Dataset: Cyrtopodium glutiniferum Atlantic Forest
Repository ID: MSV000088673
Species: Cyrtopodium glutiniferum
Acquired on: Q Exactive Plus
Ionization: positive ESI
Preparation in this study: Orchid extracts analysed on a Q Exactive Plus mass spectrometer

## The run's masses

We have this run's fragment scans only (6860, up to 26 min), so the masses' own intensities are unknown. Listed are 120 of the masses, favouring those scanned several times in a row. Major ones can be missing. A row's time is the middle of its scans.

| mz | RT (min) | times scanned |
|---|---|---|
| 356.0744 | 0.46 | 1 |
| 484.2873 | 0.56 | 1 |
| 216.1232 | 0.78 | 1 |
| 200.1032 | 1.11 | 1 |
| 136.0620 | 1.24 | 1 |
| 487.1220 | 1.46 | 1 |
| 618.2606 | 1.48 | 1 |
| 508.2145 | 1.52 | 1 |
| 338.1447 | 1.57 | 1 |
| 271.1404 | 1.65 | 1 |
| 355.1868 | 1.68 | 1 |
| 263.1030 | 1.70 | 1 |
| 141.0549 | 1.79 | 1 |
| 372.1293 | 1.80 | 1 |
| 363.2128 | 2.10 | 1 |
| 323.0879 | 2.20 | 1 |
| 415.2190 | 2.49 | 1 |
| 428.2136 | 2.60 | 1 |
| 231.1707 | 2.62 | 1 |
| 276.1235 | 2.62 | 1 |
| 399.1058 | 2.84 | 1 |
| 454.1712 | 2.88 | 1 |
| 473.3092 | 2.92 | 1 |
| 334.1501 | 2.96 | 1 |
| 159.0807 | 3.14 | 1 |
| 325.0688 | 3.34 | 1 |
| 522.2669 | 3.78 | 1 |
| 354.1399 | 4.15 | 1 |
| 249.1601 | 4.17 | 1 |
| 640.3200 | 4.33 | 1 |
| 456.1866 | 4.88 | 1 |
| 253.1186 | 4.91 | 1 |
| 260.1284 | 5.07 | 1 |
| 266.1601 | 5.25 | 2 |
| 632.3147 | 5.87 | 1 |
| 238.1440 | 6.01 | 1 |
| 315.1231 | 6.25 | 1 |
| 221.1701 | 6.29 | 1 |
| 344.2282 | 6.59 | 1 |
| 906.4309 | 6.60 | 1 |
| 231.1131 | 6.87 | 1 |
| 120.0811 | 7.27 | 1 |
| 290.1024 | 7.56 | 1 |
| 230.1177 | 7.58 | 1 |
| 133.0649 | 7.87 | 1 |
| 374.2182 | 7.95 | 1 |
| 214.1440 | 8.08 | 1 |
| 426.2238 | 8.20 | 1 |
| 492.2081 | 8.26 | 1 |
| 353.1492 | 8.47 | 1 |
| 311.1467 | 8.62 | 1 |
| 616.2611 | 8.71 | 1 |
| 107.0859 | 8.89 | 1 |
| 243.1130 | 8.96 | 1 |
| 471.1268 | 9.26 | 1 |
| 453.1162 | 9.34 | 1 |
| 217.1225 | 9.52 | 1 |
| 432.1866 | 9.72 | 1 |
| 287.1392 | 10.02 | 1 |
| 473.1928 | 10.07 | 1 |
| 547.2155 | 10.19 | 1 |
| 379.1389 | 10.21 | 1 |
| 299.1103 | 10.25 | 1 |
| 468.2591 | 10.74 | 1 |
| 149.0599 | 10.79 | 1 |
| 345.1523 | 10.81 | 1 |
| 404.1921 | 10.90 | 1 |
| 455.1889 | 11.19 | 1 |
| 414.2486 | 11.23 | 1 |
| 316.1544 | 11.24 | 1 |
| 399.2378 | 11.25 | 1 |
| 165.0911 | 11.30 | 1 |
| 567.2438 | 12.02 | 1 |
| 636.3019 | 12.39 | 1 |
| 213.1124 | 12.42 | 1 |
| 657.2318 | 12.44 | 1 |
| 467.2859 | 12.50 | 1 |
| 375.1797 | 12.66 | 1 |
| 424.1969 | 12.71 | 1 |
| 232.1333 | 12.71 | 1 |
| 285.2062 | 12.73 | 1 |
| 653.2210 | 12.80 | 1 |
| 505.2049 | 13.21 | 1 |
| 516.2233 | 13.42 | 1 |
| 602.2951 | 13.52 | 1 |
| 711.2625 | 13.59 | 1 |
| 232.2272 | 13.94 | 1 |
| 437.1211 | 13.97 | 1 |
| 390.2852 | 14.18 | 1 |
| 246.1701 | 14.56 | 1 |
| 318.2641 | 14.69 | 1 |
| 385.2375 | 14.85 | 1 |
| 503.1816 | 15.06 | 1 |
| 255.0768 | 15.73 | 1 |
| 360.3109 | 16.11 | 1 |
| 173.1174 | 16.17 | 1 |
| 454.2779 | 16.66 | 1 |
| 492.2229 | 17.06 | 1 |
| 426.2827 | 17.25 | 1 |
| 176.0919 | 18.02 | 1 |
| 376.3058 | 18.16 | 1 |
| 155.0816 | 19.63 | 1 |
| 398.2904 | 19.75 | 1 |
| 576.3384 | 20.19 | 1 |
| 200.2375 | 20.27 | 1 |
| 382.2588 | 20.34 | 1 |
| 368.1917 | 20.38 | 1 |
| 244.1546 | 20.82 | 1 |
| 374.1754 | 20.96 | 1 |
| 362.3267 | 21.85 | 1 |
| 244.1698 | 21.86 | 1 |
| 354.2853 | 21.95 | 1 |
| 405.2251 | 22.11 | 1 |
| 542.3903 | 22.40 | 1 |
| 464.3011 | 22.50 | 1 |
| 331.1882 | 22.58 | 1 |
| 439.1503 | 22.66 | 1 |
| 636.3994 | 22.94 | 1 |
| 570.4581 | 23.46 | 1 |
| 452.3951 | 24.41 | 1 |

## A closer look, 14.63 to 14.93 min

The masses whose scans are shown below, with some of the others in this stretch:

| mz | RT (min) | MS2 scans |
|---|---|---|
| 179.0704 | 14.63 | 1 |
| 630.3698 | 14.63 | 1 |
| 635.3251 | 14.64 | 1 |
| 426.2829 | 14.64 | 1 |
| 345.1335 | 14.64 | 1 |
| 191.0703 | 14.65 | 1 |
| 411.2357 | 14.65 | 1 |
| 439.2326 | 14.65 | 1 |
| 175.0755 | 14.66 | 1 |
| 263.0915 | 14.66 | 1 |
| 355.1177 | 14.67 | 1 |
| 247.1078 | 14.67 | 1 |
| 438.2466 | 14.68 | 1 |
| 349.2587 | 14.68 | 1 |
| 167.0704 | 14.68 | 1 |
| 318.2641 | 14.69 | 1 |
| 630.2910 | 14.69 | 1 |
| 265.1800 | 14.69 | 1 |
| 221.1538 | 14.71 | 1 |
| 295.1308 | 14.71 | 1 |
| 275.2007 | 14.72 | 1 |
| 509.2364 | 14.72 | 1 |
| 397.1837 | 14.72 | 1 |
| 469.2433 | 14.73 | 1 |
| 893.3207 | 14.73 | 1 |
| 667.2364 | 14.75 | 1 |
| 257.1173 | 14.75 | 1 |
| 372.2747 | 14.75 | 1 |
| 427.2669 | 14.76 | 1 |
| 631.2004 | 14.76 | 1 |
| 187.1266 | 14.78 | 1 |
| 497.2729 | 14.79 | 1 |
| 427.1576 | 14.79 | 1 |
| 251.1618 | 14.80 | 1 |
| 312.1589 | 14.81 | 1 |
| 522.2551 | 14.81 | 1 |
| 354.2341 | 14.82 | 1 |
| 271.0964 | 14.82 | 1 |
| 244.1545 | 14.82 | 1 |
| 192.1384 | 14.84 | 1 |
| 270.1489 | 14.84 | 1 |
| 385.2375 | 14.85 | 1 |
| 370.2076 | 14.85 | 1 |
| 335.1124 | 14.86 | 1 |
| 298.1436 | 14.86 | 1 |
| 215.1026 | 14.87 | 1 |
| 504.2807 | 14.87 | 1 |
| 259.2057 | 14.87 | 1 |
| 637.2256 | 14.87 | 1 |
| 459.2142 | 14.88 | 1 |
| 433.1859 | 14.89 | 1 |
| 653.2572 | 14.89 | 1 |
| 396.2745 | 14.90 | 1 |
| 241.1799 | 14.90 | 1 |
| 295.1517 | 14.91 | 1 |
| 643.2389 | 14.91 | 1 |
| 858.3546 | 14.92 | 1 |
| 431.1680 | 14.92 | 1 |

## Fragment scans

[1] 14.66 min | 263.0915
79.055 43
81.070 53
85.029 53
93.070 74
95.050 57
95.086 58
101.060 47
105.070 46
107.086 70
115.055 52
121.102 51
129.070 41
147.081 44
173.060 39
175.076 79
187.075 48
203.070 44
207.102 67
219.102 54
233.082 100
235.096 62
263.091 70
Composition C14H15O5+; not identified further. (p = 0.96).
Fragment ions:
  263.091 C14H15O5+ (precursor)
  233.082 C13H13O4+
  219.102 C13H15O3+
  207.102 C12H15O3+
  203.070 C12H11O3+
  187.075 C12H11O2+
  175.076 C11H11O2+
  173.060 C11H9O2+
  147.081 C10H11O+
  129.070 C10H9+
  115.055 C9H7+
  107.086 C8H11+
  105.070 C8H9+
  101.060 C5H9O2+
  95.086 C7H11+
  95.050 C6H7O+
  93.070 C7H9+
  85.029 C4H5O2+
  81.070 C6H9+
  79.055 C6H7+

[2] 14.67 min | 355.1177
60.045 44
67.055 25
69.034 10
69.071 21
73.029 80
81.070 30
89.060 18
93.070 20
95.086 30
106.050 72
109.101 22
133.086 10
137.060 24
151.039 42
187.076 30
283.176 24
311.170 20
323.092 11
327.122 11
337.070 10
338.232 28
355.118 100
Composition C20H19O6+; not identified further. This scan alone may not settle the call. (p = 0.91).
Fragment ions:
  355.118 C20H19O6+ (precursor)
  323.092 C19H15O5+
  187.076 C12H11O2+
  151.039 C8H7O3+
  137.060 C8H9O2+
  109.101 C8H13+
  95.086 C7H11+
  93.070 C7H9+
  89.060 C4H9O2+
  81.070 C6H9+
  73.029 C3H5O2+
  69.071 C5H9+
  69.034 C4H5O+
  67.055 C5H7+

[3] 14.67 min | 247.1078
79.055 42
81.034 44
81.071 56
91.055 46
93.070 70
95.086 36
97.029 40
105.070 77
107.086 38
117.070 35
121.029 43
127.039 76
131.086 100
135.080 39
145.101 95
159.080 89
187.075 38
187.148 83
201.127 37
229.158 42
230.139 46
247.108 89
Composition C13H15N2O3+; not identified further. (p = 0.91).
Ranked candidates for C13H14N2O3 [M+H]+:
  5-ethyl-5-(4-methylphenyl)-1,3-diazinane-2,4,6-trione, CCC1(c2ccc(C)cc2)C(=O)NC(=O)NC1=O, p=13%
  5-benzyl-5-ethyl-1,3-diazinane-2,4,6-trione, CCC1(Cc2ccccc2)C(=O)NC(=O)NC1=O, p=6%
  not listed, p=81%
Fragment ions:
  247.108 C13H15N2O3+ (precursor)
  187.075 C12H11O2+
  159.080 C11H11O+
  145.101 C11H13+
  135.080 C9H11O+
  131.086 C10H11+
  127.039 C6H7O3+
  121.029 C7H5O2+
  117.070 C9H9+
  107.086 C8H11+
  105.070 C8H9+
  97.029 C5H5O2+
  95.086 C7H11+
  93.070 C7H9+
  91.055 C7H7+
  81.071 C6H9+
  81.034 C5H5O+
  79.055 C6H7+

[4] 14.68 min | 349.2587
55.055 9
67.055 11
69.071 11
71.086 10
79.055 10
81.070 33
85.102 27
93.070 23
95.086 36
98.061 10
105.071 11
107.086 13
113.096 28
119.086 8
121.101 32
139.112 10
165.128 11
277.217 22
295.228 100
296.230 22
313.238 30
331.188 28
Ion C18H37O6+, likely [M+H]+ of C18H36O6; structure open. (p = 0.97).
Fragment ions:
  313.238 C18H33O4+
  295.228 C18H31O3+
  277.217 C18H29O2+
  165.128 C11H17O+
  139.112 C9H15O+
  121.101 C9H13+
  119.086 C9H11+
  113.096 C7H13O+
  107.086 C8H11+
  105.071 C8H9+
  95.086 C7H11+
  93.070 C7H9+
  85.102 C6H13+
  81.070 C6H9+
  79.055 C6H7+
  71.086 C5H11+
  69.071 C5H9+
  67.055 C5H7+
  55.055 C4H7+

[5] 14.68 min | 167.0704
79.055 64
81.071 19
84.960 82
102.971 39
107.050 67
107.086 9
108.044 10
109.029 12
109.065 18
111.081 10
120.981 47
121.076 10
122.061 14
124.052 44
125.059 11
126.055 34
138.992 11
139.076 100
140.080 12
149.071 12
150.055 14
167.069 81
Mass differences fit CO to 139.076, C2H2O to 125.059, C2H4O2 to 107.050, C3H2O3 to 81.071. By mass alone: 126.055 C6H8NO2+, 122.061 C7H8NO+, 111.081 C7H11O+, 109.065 C7H9O+, 109.029 C6H5O2+, 107.086 C8H11+, 107.050 C7H7O+, 81.071 C6H9+, 79.055 C6H7+. No confident formula. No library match.

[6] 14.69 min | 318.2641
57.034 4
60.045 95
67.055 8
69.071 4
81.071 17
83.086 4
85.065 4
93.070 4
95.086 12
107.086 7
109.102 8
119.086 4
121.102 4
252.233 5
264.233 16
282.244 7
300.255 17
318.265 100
Ion C17H36NO4+, likely [M+H]+ of C17H35NO4; structure open. (p = 0.93).
Fragment ions:
  318.265 C17H36NO4+ (precursor)
  300.255 C17H34NO3+
  282.244 C17H32NO2+
  264.233 C17H30NO+
  252.233 C16H30NO+
  121.102 C9H13+
  119.086 C9H11+
  109.102 C8H13+
  107.086 C8H11+
  95.086 C7H11+
  93.070 C7H9+
  85.065 C5H9O+
  83.086 C6H11+
  81.071 C6H9+
  69.071 C5H9+
  67.055 C5H7+
  60.045 C2H6NO+
  57.034 C3H5O+

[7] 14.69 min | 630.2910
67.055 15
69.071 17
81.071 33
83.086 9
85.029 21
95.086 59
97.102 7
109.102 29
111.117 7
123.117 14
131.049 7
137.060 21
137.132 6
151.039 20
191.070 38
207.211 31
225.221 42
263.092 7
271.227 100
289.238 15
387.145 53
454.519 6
Ion formula probably C33H44NO11+. (p = 0.51).
Fragment ions:
  387.145 C21H23O7+
  289.238 C16H33O4+
  271.227 C16H31O3+
  263.092 C14H15O5+
  207.211 C15H27+
  191.070 C11H11O3+
  151.039 C8H7O3+
  137.132 C10H17+
  137.060 C8H9O2+
  131.049 C9H7O+
  123.117 C9H15+
  111.117 C8H15+
  109.102 C8H13+
  97.102 C7H13+
  95.086 C7H11+
  85.029 C4H5O2+
  83.086 C6H11+
  81.071 C6H9+
  69.071 C5H9+
  67.055 C5H7+

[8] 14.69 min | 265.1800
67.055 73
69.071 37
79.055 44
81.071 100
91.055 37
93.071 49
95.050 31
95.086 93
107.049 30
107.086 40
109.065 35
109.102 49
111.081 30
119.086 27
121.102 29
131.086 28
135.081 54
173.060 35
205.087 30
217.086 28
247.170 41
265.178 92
Mass differences fit H2O to 247.170. By mass alone: 135.081 C9H11O+, 131.086 C10H11+, 121.102 C9H13+, 119.086 C9H11+, 111.081 C7H11O+, 109.102 C8H13+, 109.065 C7H9O+, 107.086 C8H11+, 107.049 C7H7O+, 95.086 C7H11+, 95.050 C6H7O+, 93.071 C7H9+, 91.055 C7H7+, 81.071 C6H9+, 79.055 C6H7+, 69.071 C5H9+. Commonly read as 91.055 (benzyl or tropylium), though other structures fit. No confident formula. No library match.

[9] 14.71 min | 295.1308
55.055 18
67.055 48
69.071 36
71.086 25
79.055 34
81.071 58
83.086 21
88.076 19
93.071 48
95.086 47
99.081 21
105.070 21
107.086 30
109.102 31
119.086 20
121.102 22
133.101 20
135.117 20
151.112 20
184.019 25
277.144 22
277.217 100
By mass alone: 151.112 C10H15O+, 135.117 C10H15+, 133.101 C10H13+, 121.102 C9H13+, 119.086 C9H11+, 109.102 C8H13+, 107.086 C8H11+, 105.070 C8H9+, 99.081 C6H11O+, 95.086 C7H11+, 93.071 C7H9+, 88.076 C4H10NO+, 83.086 C6H11+, 81.071 C6H9+, 79.055 C6H7+, 71.086 C5H11+. No confident formula. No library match.

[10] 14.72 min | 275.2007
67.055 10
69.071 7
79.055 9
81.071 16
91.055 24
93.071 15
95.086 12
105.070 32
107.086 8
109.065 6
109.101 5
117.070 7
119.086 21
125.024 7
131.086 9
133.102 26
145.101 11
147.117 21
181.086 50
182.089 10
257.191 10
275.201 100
Composition C18H27O2+; not identified further. (p = 1.00). Likely class: Fatty Acyls.
Fragment ions:
  275.201 C18H27O2+ (precursor)
  257.191 C18H25O+
  147.117 C11H15+
  145.101 C11H13+
  133.102 C10H13+
  131.086 C10H11+
  119.086 C9H11+
  117.070 C9H9+
  109.101 C8H13+
  109.065 C7H9O+
  107.086 C8H11+
  105.070 C8H9+
  95.086 C7H11+
  93.071 C7H9+
  91.055 C7H7+
  81.071 C6H9+
  79.055 C6H7+
  69.071 C5H9+
  67.055 C5H7+

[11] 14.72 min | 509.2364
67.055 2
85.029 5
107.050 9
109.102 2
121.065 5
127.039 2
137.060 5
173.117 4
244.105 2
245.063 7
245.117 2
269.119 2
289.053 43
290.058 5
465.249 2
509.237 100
Ion C24H38NaO10+, likely [M+Na]+ of C24H38O10; structure open. (p = 0.93).
Fragment ions:
  509.237 C24H38NaO10+ (precursor)
  465.249 C23H38NaO8+
  289.053 C9H14NaO9+
  269.119 C17H17O3+
  245.117 C13H18NaO3+
  173.117 C9H17O3+
  137.060 C8H9O2+
  127.039 C6H7O3+
  121.065 C8H9O+
  109.102 C8H13+
  107.050 C7H7O+
  85.029 C4H5O2+
  67.055 C5H7+

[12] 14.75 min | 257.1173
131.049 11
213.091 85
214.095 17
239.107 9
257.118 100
Composition C16H17O3+; not identified further. (p = 1.00).
Fragment ions:
  257.118 C16H17O3+ (precursor)
  239.107 C16H15O2+
  213.091 C14H13O2+
  131.049 C9H7O+

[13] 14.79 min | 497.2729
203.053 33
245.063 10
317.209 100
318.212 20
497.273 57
Ion C24H42NaO9+, likely [M+Na]+ of C24H42O9; structure open. (p = 0.97).
Fragment ions:
  497.273 C24H42NaO9+ (precursor)
  317.209 C18H30NaO3+
  245.063 C8H14NaO7+
  203.053 C6H12NaO6+

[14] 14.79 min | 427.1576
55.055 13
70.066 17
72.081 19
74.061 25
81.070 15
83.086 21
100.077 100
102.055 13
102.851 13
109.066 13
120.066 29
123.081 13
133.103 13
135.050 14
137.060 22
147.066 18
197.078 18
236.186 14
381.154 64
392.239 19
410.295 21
Mass differences fit CH2O2 to 381.154. By mass alone: 123.081 C8H11O+, 120.066 C4H10NO3+, 109.066 C7H9O+, 102.055 C4H8NO2+, 100.077 C5H10NO+, 83.086 C6H11+, 81.070 C6H9+, 74.061 C3H8NO+, 72.081 C4H10N+, 70.066 C4H8N+. Commonly read as 70.066 (proline immonium), though other structures fit. No confident formula. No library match.

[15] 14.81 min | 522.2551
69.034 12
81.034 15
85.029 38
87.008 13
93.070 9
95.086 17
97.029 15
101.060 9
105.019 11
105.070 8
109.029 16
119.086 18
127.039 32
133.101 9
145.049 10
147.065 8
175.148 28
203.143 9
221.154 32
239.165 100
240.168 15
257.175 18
Ion C23H40NO12+, likely [M+NH4]+ of C23H36O12; structure open. (p = 0.99).
Fragment ions:
  257.175 C14H25O4+
  239.165 C14H23O3+
  221.154 C14H21O2+
  203.143 C14H19O+
  175.148 C13H19+
  147.065 C6H11O4+
  145.049 C6H9O4+
  133.101 C10H13+
  127.039 C6H7O3+
  119.086 C9H11+
  109.029 C6H5O2+
  105.070 C8H9+
  105.019 C3H5O4+
  101.060 C5H9O2+
  97.029 C5H5O2+
  95.086 C7H11+
  93.070 C7H9+
  87.008 C3H3O3+
  85.029 C4H5O2+
  81.034 C5H5O+
  69.034 C4H5O+

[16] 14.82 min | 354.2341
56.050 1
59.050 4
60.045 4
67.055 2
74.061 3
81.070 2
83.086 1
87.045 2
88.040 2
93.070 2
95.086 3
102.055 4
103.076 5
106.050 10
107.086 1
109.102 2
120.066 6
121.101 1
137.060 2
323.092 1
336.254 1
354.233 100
By mass alone: 120.066 C4H10NO3+, 109.102 C8H13+, 107.086 C8H11+, 106.050 C3H8NO3+, 103.076 C5H11O2+, 102.055 C4H8NO2+, 95.086 C7H11+, 93.070 C7H9+, 88.040 C3H6NO2+, 87.045 C4H7O2+, 83.086 C6H11+, 81.070 C6H9+, 74.061 C3H8NO+, 67.055 C5H7+, 56.050 C3H6N+. No confident formula. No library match.

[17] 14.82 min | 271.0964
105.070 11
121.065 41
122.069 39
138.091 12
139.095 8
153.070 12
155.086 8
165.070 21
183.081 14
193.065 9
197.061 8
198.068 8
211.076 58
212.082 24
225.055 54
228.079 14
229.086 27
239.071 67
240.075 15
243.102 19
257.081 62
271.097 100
Composition C16H15O4+; not identified further. (p = 1.00).
Fragment ions:
  271.097 C16H15O4+ (precursor)
  257.081 C15H13O4+
  243.102 C15H15O3+
  239.071 C15H11O3+
  229.086 C14H13O3+
  228.079 C14H12O3+•
  225.055 C14H9O3+
  211.076 C14H11O2+
  198.068 C13H10O2+•
  197.061 C13H9O2+
  193.065 C14H9O+
  183.081 C13H11O+
  165.070 C13H9+
  155.086 C12H11+
  153.070 C12H9+
  121.065 C8H9O+
  105.070 C8H9+

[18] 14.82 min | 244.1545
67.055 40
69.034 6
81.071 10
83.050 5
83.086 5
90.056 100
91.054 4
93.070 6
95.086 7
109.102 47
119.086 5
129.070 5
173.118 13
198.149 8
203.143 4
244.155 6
Composition C12H22NO4+; not identified further. (p = 1.00). Likely class: Carboxylic acids and derivatives.
Fragment ions:
  244.155 C12H22NO4+ (precursor)
  198.149 C11H20NO2+
  173.118 C9H17O3+
  129.070 C10H9+
  119.086 C9H11+
  109.102 C8H13+
  95.086 C7H11+
  93.070 C7H9+
  91.054 C7H7+
  90.056 C3H8NO2+
  83.086 C6H11+
  83.050 C5H7O+
  81.071 C6H9+
  69.034 C4H5O+
  67.055 C5H7+

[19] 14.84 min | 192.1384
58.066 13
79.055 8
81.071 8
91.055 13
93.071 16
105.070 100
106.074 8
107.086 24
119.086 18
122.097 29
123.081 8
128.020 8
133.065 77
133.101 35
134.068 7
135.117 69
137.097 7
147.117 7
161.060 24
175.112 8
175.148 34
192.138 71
Composition C12H18NO+; not identified further. (p = 0.99).
Fragment ions:
  192.138 C12H18NO+ (precursor)
  175.112 C12H15O+
  147.117 C11H15+
  137.097 C9H13O+
  135.117 C10H15+
  133.101 C10H13+
  133.065 C9H9O+
  123.081 C8H11O+
  122.097 C8H12N+
  119.086 C9H11+
  107.086 C8H11+
  105.070 C8H9+
  93.071 C7H9+
  91.055 C7H7+
  81.071 C6H9+
  79.055 C6H7+
  58.066 C3H8N+

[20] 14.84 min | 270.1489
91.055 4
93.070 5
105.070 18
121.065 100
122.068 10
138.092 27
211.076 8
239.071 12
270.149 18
C17H19NO2, seen as [M+H]+: FA 9:4 amide of tyramine.
Fragment ions:
  270.149 C17H20NO2+ (precursor)
  138.092 C8H12NO+
  121.065 C8H9O+
  105.070 C8H9+
  93.070 C7H9+
  91.055 C7H7+

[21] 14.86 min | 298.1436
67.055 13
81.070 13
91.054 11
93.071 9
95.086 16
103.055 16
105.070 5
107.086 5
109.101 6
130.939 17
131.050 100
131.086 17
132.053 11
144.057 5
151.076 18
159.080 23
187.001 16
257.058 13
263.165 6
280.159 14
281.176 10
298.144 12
Composition C18H20NO3+; not identified further. (p = 1.00).
Fragment ions:
  298.144 C18H20NO3+ (precursor)
  159.080 C11H11O+
  151.076 C9H11O2+
  131.086 C10H11+
  131.050 C9H7O+
  109.101 C8H13+
  107.086 C8H11+
  105.070 C8H9+
  103.055 C8H7+
  95.086 C7H11+
  93.071 C7H9+
  91.054 C7H7+
  81.070 C6H9+
  67.055 C5H7+

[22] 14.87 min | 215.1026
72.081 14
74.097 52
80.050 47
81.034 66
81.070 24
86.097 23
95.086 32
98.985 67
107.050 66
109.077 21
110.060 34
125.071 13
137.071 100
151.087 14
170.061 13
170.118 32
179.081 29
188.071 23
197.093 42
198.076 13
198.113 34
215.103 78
Ion C9H15N2O4+, likely [M+H]+ of C9H14N2O4; structure open. (p = 0.94). Likely class: Diazines.
Ranked candidates for C9H14N2O4 [M+H]+:
  1-(5-methylpyrazin-2-yl)butane-1,2,3,4-tetrol, Cc1cnc(C(O)C(O)C(O)CO)cn1, p=7%
  1-(6-methylpyrazin-2-yl)butane-1,2,3,4-tetrol, Cc1cncc(C(O)C(O)C(O)CO)n1, p=7%
  not listed, p=86%
Fragment ions:
  215.103 C9H15N2O4+ (precursor)
  197.093 C9H13N2O3+
  179.081 C9H11N2O2+
  151.087 C8H11N2O+
  137.071 C7H9N2O+
  125.071 C6H9N2O+
  110.060 C6H8NO+
  109.077 C6H9N2+
  107.050 C7H7O+
  95.086 C7H11+
  86.097 C5H12N+
  81.070 C6H9+
  81.034 C5H5O+
  80.050 C5H6N+
  74.097 C4H12N+
  72.081 C4H10N+

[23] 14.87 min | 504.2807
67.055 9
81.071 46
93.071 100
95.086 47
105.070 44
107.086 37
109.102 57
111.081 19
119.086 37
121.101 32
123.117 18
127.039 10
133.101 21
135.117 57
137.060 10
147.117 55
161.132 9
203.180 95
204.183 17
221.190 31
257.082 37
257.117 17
Ion C24H42NO10+, likely [M+NH4]+ of C24H38O10; structure open. (p = 0.96).
Fragment ions:
  257.082 C15H13O4+
  221.190 C15H25O+
  203.180 C15H23+
  161.132 C12H17+
  147.117 C11H15+
  137.060 C8H9O2+
  135.117 C10H15+
  133.101 C10H13+
  127.039 C6H7O3+
  123.117 C9H15+
  121.101 C9H13+
  119.086 C9H11+
  111.081 C7H11O+
  109.102 C8H13+
  107.086 C8H11+
  105.070 C8H9+
  95.086 C7H11+
  93.071 C7H9+
  81.071 C6H9+
  67.055 C5H7+

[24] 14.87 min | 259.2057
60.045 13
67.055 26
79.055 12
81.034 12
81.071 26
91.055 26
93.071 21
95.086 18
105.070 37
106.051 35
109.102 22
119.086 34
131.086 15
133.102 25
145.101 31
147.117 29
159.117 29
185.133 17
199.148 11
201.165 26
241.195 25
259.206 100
Composition C18H27O+; not identified further. (p = 1.00).
Fragment ions:
  259.206 C18H27O+ (precursor)
  201.165 C15H21+
  199.148 C15H19+
  185.133 C14H17+
  159.117 C12H15+
  147.117 C11H15+
  145.101 C11H13+
  133.102 C10H13+
  131.086 C10H11+
  119.086 C9H11+
  109.102 C8H13+
  105.070 C8H9+
  95.086 C7H11+
  93.071 C7H9+
  91.055 C7H7+
  81.071 C6H9+
  81.034 C5H5O+
  79.055 C6H7+
  67.055 C5H7+

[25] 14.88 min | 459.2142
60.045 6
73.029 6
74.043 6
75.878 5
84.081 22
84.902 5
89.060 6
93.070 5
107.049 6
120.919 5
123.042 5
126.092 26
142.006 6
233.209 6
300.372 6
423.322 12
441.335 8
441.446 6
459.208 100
By mass alone: 126.092 C7H12NO+, 107.049 C7H7O+, 93.070 C7H9+, 89.060 C4H9O2+, 84.081 C5H10N+, 73.029 C3H5O2+. Commonly read as 89.060 (polyethylene glycol unit), 84.081 (lysine or pipecolate immonium), though other structures fit. No confident formula. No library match.

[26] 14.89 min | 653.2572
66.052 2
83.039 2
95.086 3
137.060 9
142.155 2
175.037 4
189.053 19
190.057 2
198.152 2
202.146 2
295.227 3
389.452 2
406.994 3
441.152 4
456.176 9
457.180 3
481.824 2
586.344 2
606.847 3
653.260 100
Ion formula probably C33H42NaO12+.

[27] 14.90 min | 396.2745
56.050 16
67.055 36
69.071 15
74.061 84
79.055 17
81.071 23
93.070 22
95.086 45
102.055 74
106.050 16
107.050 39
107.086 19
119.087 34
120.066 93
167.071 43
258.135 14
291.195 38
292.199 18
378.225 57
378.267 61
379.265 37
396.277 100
Composition C22H38NO5+; not identified further. (p = 1.00).
Fragment ions:
  396.277 C22H38NO5+ (precursor)
  378.267 C22H36NO4+
  258.135 C12H20NO5+
  167.071 C9H11O3+
  120.066 C4H10NO3+
  119.087 C9H11+
  107.086 C8H11+
  107.050 C7H7O+
  106.050 C3H8NO3+
  102.055 C4H8NO2+
  95.086 C7H11+
  93.070 C7H9+
  81.071 C6H9+
  79.055 C6H7+
  74.061 C3H8NO+
  69.071 C5H9+
  67.055 C5H7+
  56.050 C3H6N+

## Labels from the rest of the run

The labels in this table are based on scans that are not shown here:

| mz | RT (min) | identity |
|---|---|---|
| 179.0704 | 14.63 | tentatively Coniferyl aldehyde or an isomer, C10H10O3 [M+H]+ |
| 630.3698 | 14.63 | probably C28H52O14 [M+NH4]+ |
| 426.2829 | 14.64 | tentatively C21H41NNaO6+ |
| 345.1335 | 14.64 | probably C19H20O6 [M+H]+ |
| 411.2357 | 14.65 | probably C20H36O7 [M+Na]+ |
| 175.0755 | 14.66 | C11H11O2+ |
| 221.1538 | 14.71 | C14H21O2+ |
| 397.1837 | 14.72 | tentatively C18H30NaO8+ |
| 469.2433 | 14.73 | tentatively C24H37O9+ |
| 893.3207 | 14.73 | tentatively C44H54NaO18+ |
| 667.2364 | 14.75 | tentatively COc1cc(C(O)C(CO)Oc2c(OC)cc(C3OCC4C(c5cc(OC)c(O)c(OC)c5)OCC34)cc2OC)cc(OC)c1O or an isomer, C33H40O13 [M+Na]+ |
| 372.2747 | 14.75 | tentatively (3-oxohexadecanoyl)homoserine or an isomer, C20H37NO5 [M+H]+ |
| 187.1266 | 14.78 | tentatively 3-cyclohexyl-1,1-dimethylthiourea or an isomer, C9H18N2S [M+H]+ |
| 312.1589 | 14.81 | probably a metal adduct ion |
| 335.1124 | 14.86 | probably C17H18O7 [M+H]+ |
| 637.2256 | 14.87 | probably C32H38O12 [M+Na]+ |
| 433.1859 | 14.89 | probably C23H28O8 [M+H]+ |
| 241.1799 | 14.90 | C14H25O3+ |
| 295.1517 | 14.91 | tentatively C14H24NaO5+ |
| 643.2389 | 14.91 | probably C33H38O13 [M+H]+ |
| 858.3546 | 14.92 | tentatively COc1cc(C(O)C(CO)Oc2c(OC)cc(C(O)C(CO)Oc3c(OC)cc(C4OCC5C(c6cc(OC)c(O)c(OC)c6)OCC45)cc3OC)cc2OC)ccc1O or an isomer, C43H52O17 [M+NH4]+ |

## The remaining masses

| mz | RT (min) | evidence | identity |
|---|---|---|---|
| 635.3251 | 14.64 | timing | probably [M+Na]+ of the molecule that gives 630.3698 (C28H52O14) |
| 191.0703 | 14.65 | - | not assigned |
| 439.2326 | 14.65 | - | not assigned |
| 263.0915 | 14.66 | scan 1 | C14H15O5+ |
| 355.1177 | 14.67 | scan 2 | probably C20H19O6+ |
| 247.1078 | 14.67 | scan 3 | C13H15N2O3+ |
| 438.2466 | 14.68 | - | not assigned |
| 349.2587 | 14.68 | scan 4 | probably C18H36O6 [M+H]+ |
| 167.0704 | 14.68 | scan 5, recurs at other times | not assigned (perhaps background, or a peak's tail) |
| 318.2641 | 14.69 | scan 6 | probably C17H35NO4 [M+H]+ |
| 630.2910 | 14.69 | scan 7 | tentatively C33H44NO11+ |
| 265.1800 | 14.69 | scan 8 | not assigned |
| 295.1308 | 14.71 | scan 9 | not assigned |
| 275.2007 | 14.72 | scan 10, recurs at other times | C18H27O2+ (perhaps background, or a peak's tail) |
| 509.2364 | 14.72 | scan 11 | probably C24H38O10 [M+Na]+ |
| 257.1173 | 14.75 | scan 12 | C16H17O3+ |
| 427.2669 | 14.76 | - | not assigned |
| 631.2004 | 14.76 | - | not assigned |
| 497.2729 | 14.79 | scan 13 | probably C24H42O9 [M+Na]+ |
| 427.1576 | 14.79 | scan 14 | not assigned |
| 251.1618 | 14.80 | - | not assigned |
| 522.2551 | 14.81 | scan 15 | probably C23H36O12 [M+NH4]+ |
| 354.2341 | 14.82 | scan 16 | not assigned |
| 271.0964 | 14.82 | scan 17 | C16H15O4+ |
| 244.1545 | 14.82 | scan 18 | C12H22NO4+ |
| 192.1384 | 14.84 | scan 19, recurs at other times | C12H18NO+ (perhaps background, or a peak's tail) |
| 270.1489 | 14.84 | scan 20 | putatively FA 9:4 amide of tyramine, C17H19NO2 [M+H]+ |
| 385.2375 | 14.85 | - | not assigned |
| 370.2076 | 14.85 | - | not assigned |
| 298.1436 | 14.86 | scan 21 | C18H20NO3+ |
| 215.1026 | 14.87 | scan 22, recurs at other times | probably C9H14N2O4 [M+H]+ (perhaps background, or a peak's tail) |
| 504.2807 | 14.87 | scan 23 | probably C24H38O10 [M+NH4]+ |
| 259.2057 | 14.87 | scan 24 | C18H27O+ |
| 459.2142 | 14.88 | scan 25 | not assigned |
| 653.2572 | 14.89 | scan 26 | tentatively C33H42NaO12+ |
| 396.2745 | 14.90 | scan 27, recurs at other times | C22H38NO5+ (perhaps background, or a peak's tail) |
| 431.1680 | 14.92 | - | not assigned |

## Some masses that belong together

- At 14.63 min, 2 masses probably come from one molecule, C28H52O14: 630.3698 [M+NH4]+ and 635.3251 [M+Na]+.